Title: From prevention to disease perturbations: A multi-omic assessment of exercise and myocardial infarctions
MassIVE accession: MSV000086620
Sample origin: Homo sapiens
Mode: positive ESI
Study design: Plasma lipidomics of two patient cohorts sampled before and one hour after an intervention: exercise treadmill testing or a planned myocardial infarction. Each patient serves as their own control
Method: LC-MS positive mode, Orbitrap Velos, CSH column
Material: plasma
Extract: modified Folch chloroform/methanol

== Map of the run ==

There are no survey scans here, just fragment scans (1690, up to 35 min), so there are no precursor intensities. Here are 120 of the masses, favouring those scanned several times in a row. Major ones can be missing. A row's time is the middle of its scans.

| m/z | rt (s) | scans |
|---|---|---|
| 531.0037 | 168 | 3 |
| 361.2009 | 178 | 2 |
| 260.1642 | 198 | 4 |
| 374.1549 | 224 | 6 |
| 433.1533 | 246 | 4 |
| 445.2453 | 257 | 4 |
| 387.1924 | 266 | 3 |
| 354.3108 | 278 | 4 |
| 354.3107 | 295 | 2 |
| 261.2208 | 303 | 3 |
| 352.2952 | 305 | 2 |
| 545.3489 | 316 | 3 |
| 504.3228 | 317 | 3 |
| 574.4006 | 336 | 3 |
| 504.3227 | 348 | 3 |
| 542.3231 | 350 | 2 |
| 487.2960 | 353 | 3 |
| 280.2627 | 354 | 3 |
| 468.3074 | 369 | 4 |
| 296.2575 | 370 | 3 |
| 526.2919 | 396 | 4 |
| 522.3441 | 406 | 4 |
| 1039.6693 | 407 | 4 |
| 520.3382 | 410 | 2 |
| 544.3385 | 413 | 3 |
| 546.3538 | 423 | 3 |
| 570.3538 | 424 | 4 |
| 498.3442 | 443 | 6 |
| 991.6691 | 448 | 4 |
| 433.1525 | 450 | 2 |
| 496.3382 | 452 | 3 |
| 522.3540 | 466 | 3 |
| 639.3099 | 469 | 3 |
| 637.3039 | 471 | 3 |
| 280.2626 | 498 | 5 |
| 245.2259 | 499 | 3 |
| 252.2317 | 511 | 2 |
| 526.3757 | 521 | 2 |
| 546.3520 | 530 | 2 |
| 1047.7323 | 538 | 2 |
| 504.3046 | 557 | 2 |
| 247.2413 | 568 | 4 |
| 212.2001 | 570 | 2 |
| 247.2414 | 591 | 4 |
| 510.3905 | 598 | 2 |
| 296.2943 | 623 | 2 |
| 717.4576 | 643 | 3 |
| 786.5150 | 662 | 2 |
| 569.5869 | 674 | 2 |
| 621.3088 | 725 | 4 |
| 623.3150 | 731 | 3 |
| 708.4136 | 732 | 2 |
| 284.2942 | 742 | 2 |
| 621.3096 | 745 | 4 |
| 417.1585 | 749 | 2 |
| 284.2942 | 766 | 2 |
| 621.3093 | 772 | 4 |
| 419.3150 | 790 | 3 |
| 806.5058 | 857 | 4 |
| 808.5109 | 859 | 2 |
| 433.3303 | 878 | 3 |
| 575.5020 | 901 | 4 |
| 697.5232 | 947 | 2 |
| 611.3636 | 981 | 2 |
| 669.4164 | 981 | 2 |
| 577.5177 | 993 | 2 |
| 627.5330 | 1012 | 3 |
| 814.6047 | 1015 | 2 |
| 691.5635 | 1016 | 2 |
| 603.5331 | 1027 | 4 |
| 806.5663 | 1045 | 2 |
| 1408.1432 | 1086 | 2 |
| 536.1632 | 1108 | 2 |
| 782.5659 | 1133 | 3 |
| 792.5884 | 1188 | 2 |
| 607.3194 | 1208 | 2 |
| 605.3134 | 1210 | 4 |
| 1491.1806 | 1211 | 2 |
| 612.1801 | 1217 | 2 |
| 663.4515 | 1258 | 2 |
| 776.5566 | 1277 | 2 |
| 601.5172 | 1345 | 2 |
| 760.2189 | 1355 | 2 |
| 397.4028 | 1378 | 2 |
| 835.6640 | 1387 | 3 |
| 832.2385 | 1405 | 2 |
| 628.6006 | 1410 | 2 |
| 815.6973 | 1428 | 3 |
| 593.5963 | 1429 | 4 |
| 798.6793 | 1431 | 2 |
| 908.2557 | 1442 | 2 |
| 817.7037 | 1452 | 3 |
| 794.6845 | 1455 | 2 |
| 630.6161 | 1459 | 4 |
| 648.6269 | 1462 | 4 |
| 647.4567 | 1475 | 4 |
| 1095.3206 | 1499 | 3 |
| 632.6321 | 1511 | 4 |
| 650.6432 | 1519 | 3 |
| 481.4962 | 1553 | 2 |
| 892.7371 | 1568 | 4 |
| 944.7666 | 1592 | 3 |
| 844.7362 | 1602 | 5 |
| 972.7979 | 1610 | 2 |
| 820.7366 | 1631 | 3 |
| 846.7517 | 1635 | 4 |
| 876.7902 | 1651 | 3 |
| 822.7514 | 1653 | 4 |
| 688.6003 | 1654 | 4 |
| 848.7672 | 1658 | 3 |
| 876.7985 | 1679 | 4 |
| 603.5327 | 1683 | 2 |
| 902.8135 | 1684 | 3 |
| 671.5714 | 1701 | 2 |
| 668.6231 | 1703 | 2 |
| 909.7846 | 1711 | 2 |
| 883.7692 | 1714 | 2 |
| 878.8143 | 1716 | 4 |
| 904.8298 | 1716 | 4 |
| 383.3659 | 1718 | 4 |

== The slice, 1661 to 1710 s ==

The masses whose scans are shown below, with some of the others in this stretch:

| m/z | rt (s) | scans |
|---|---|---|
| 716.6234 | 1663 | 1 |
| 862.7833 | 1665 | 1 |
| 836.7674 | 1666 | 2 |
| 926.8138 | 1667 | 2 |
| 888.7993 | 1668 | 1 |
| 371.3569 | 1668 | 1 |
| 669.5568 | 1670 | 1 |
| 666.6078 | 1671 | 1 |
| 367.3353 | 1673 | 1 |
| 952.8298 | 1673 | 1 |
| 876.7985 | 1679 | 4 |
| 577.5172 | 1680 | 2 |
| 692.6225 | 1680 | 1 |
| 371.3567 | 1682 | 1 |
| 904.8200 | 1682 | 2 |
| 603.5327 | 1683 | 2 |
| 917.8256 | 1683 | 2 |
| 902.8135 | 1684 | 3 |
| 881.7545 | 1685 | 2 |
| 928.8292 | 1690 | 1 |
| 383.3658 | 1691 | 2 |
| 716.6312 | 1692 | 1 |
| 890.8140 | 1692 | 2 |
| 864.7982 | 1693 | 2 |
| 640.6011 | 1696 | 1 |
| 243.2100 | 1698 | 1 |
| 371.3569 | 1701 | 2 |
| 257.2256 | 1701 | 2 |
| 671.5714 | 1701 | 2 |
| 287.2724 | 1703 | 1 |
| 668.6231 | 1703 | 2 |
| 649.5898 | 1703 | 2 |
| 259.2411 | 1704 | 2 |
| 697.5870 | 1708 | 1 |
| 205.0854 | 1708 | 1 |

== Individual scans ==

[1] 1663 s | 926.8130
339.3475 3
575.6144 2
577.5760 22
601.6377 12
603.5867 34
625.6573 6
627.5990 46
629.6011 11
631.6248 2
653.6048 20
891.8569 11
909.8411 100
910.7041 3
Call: Ion formula probably C59H108NO6+. This scan alone may not settle the call.

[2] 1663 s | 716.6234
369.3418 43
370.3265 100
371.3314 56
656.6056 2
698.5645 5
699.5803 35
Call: Ion formula probably C49H80NO2+. What was isolated is the M+2 isotope of that ion.

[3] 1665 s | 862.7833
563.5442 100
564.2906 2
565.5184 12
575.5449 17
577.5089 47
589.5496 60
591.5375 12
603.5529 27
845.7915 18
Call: Composition C54H104NO6+; not identified further.

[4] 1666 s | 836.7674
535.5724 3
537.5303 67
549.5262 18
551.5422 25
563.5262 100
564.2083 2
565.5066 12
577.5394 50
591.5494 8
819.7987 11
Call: Ion formula probably C52H102NO6+.

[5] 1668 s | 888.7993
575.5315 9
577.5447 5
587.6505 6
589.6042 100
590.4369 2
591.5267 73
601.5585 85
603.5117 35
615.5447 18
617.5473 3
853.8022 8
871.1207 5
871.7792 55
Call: Composition C56H106NO6+; not identified further.

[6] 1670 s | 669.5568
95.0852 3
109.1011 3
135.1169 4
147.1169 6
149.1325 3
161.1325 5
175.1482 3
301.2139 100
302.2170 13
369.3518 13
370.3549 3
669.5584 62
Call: Tentatively the lipid CE 18:3 (C45H74O2, [M+Na]+).
Annotated peaks:
- 147.1169 C11H15+
- 161.1325 C12H17+
- 301.2139 C18H30NaO2+
- 369.3518 C27H45+
- 669.5584 C45H74NaO2+ (precursor)

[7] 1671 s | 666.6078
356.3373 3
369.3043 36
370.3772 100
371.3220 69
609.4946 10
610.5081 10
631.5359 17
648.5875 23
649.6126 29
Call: Ion formula probably C45H78NO2+. What was isolated is the M+2 isotope of that ion.

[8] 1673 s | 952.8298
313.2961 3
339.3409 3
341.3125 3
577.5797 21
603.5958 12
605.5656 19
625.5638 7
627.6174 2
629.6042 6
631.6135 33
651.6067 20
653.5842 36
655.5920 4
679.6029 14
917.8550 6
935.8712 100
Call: Ion formula probably C61H110NO6+.

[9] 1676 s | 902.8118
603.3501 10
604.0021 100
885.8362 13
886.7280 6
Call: Composition C57H108NO6+; not identified further. This scan alone may not settle the call. Much of the strong signal is not assigned to this ion.

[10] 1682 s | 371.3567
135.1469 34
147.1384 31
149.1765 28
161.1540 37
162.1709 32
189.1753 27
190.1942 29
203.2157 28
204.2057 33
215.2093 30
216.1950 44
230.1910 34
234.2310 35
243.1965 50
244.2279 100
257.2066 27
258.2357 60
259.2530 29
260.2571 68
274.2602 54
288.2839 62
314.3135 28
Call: Small ions: 162.1709 C6H20N5+, 161.1540 C9H21O2+, 147.1384 C8H19O2+. Formula: undetermined. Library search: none.

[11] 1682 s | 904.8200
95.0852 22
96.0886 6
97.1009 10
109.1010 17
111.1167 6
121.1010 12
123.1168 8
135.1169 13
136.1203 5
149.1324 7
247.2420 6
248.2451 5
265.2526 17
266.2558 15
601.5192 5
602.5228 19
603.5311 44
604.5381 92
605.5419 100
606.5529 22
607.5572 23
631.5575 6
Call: Ion formula probably C57H108NO6+. What was isolated is the M+2 isotope of that ion.

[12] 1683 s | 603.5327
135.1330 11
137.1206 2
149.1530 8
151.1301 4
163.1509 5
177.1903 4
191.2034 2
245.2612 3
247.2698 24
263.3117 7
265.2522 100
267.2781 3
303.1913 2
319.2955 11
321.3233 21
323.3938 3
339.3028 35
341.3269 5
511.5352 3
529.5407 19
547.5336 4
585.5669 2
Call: Ion formula probably C39H71O4+.

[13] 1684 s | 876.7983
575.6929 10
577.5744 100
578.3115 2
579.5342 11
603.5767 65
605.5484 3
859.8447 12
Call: Composition C55H106NO6+; not identified further. This scan alone may not settle the call.

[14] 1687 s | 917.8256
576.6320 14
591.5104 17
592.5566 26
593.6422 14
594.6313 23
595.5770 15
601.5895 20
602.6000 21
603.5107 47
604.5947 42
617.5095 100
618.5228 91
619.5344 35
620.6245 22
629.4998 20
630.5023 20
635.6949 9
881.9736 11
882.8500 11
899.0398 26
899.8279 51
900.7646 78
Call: Ion formula probably C57H109N2O6+. This scan alone may not settle the call.

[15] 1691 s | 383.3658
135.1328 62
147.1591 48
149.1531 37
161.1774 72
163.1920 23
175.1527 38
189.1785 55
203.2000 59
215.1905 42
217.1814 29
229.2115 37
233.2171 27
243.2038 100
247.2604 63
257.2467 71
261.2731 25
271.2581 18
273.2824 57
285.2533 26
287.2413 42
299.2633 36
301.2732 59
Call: Composition C28H47+; not identified further. This scan alone may not settle the call. Much of the strong signal is not assigned to this ion.

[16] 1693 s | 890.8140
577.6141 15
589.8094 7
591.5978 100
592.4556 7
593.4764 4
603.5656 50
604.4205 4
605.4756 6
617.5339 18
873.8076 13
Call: Ion formula probably C56H108NO6+.

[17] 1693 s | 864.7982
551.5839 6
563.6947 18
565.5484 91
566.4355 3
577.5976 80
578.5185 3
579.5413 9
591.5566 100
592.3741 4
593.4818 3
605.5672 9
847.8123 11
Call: Composition C54H106NO6+; not identified further. This scan alone may not settle the call.

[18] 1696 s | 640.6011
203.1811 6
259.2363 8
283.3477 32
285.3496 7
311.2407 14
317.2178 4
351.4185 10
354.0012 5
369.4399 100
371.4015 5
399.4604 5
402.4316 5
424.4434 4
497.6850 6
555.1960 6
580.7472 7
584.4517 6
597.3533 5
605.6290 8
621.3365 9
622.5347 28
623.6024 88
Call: Ion formula probably C43H78NO2+. This scan alone may not settle the call.

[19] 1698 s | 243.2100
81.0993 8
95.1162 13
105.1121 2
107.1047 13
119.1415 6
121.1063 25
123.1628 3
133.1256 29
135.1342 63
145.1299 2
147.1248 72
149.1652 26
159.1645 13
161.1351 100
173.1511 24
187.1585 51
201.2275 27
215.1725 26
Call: Composition C18H27+; not identified further. This scan alone may not settle the call. Much of the strong signal is not assigned to this ion.

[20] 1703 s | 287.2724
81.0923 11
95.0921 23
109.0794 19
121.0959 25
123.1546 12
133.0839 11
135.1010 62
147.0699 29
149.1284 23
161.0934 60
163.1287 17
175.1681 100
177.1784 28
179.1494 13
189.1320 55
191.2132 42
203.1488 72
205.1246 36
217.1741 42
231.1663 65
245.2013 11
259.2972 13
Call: Composition C21H35+; not identified further. This scan alone may not settle the call. Much of the strong signal is not assigned to this ion.

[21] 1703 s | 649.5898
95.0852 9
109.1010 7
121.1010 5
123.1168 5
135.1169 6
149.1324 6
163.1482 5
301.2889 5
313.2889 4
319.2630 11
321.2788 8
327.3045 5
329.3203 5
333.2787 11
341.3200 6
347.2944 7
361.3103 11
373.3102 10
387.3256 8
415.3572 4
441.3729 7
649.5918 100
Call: Ion formula probably C45H77O2+.
Annotated peaks:
- 95.0852 C7H11+
- 109.1010 C8H13+
- 121.1010 C9H13+
- 123.1168 C9H15+
- 135.1169 C10H15+
- 149.1324 C11H17+
- 163.1482 C12H19+
- 301.2889 C22H37+
- 313.2889 C23H37+
- 319.2630 C21H35O2+
- 321.2788 C21H37O2+
- 327.3045 C24H39+
- 329.3203 C24H41+
- 333.2787 C22H37O2+
- 341.3200 C25H41+
- 347.2944 C23H39O2+
- 361.3103 C24H41O2+
- 373.3102 C25H41O2+
- 387.3256 C26H43O2+
- 415.3572 C28H47O2+
- 441.3729 C30H49O2+
- 649.5918 C45H77O2+ (precursor)

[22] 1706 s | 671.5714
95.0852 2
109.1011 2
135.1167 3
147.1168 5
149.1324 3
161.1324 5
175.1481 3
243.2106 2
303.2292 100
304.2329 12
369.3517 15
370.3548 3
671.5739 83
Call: Tentatively the lipid CE 18:2 (C45H76O2, [M+Na]+).
Annotated peaks:
- 147.1168 C11H15+
- 161.1324 C12H17+
- 303.2292 C18H32NaO2+
- 369.3517 C27H45+
- 671.5739 C45H76NaO2+ (precursor)

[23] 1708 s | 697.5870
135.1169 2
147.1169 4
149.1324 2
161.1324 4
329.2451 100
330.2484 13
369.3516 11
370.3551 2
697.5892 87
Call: Ion C47H78NaO2+, likely [M+Na]+ of C47H78O2; structure open. Likely class: Steroids and steroid derivatives.
Annotated peaks:
- 147.1169 C11H15+
- 161.1324 C12H17+
- 329.2451 C20H34NaO2+
- 369.3516 C27H45+
- 697.5892 C47H78NaO2+ (precursor)

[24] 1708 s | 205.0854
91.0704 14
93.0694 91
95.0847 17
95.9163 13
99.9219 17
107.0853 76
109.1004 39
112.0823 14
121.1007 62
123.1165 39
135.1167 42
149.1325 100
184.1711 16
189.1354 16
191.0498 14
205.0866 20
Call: Composition C12H13O3+; not identified further.

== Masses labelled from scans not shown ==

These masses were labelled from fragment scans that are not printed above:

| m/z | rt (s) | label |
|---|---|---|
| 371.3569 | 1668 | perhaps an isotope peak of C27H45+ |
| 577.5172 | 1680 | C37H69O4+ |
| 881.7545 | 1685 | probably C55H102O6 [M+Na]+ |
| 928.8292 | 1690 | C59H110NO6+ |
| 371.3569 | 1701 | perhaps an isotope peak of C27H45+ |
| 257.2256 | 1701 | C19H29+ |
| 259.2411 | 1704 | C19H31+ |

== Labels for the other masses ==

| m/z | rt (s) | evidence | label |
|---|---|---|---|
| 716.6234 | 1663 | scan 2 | perhaps an isotope peak of C49H80NO2+ |
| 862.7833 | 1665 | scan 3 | probably C54H104NO6+ |
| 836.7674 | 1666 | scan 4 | tentatively C52H102NO6+ |
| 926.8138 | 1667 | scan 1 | tentatively C59H108NO6+ |
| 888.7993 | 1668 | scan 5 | probably C56H106NO6+ |
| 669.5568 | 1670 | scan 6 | tentatively CE 18:3, C45H74O2 [M+Na]+ |
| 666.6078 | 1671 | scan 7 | perhaps an isotope peak of C45H78NO2+ |
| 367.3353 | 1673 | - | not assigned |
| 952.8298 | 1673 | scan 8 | tentatively C61H110NO6+ |
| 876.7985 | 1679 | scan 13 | probably C55H106NO6+ |
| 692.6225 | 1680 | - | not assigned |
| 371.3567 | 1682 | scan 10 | not assigned |
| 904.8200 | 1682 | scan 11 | perhaps an isotope peak of C57H108NO6+ |
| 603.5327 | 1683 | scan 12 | tentatively C39H71O4+ |
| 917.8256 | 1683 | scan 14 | tentatively C57H109N2O6+ |
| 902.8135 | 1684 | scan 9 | probably C57H108NO6+ (the spectrum may be mixed) |
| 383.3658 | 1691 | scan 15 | probably C28H47+ (the spectrum may be mixed) |
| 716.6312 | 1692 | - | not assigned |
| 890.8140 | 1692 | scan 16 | tentatively C56H108NO6+ |
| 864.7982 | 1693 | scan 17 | probably C54H106NO6+ |
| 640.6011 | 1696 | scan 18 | tentatively C43H78NO2+ |
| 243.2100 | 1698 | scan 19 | probably C18H27+ (the spectrum may be mixed) |
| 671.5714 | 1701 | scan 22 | tentatively CE 18:2, C45H76O2 [M+Na]+ |
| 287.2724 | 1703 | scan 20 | probably C21H35+ (the spectrum may be mixed) |
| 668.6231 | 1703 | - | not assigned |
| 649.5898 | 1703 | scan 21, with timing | probably [M+H]+ of the molecule that gives 671.5714 (tentatively CE 18:2) |
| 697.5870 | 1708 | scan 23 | probably C47H78O2 [M+Na]+ |
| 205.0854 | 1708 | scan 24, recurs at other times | probably C12H13O3+ (perhaps background, or a peak's tail) |

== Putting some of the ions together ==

- At 1701 s, 2 masses probably come from one molecule, tentatively CE 18:2 (C45H76O2): 671.5714 [M+Na]+ and 649.5898 [M+H]+.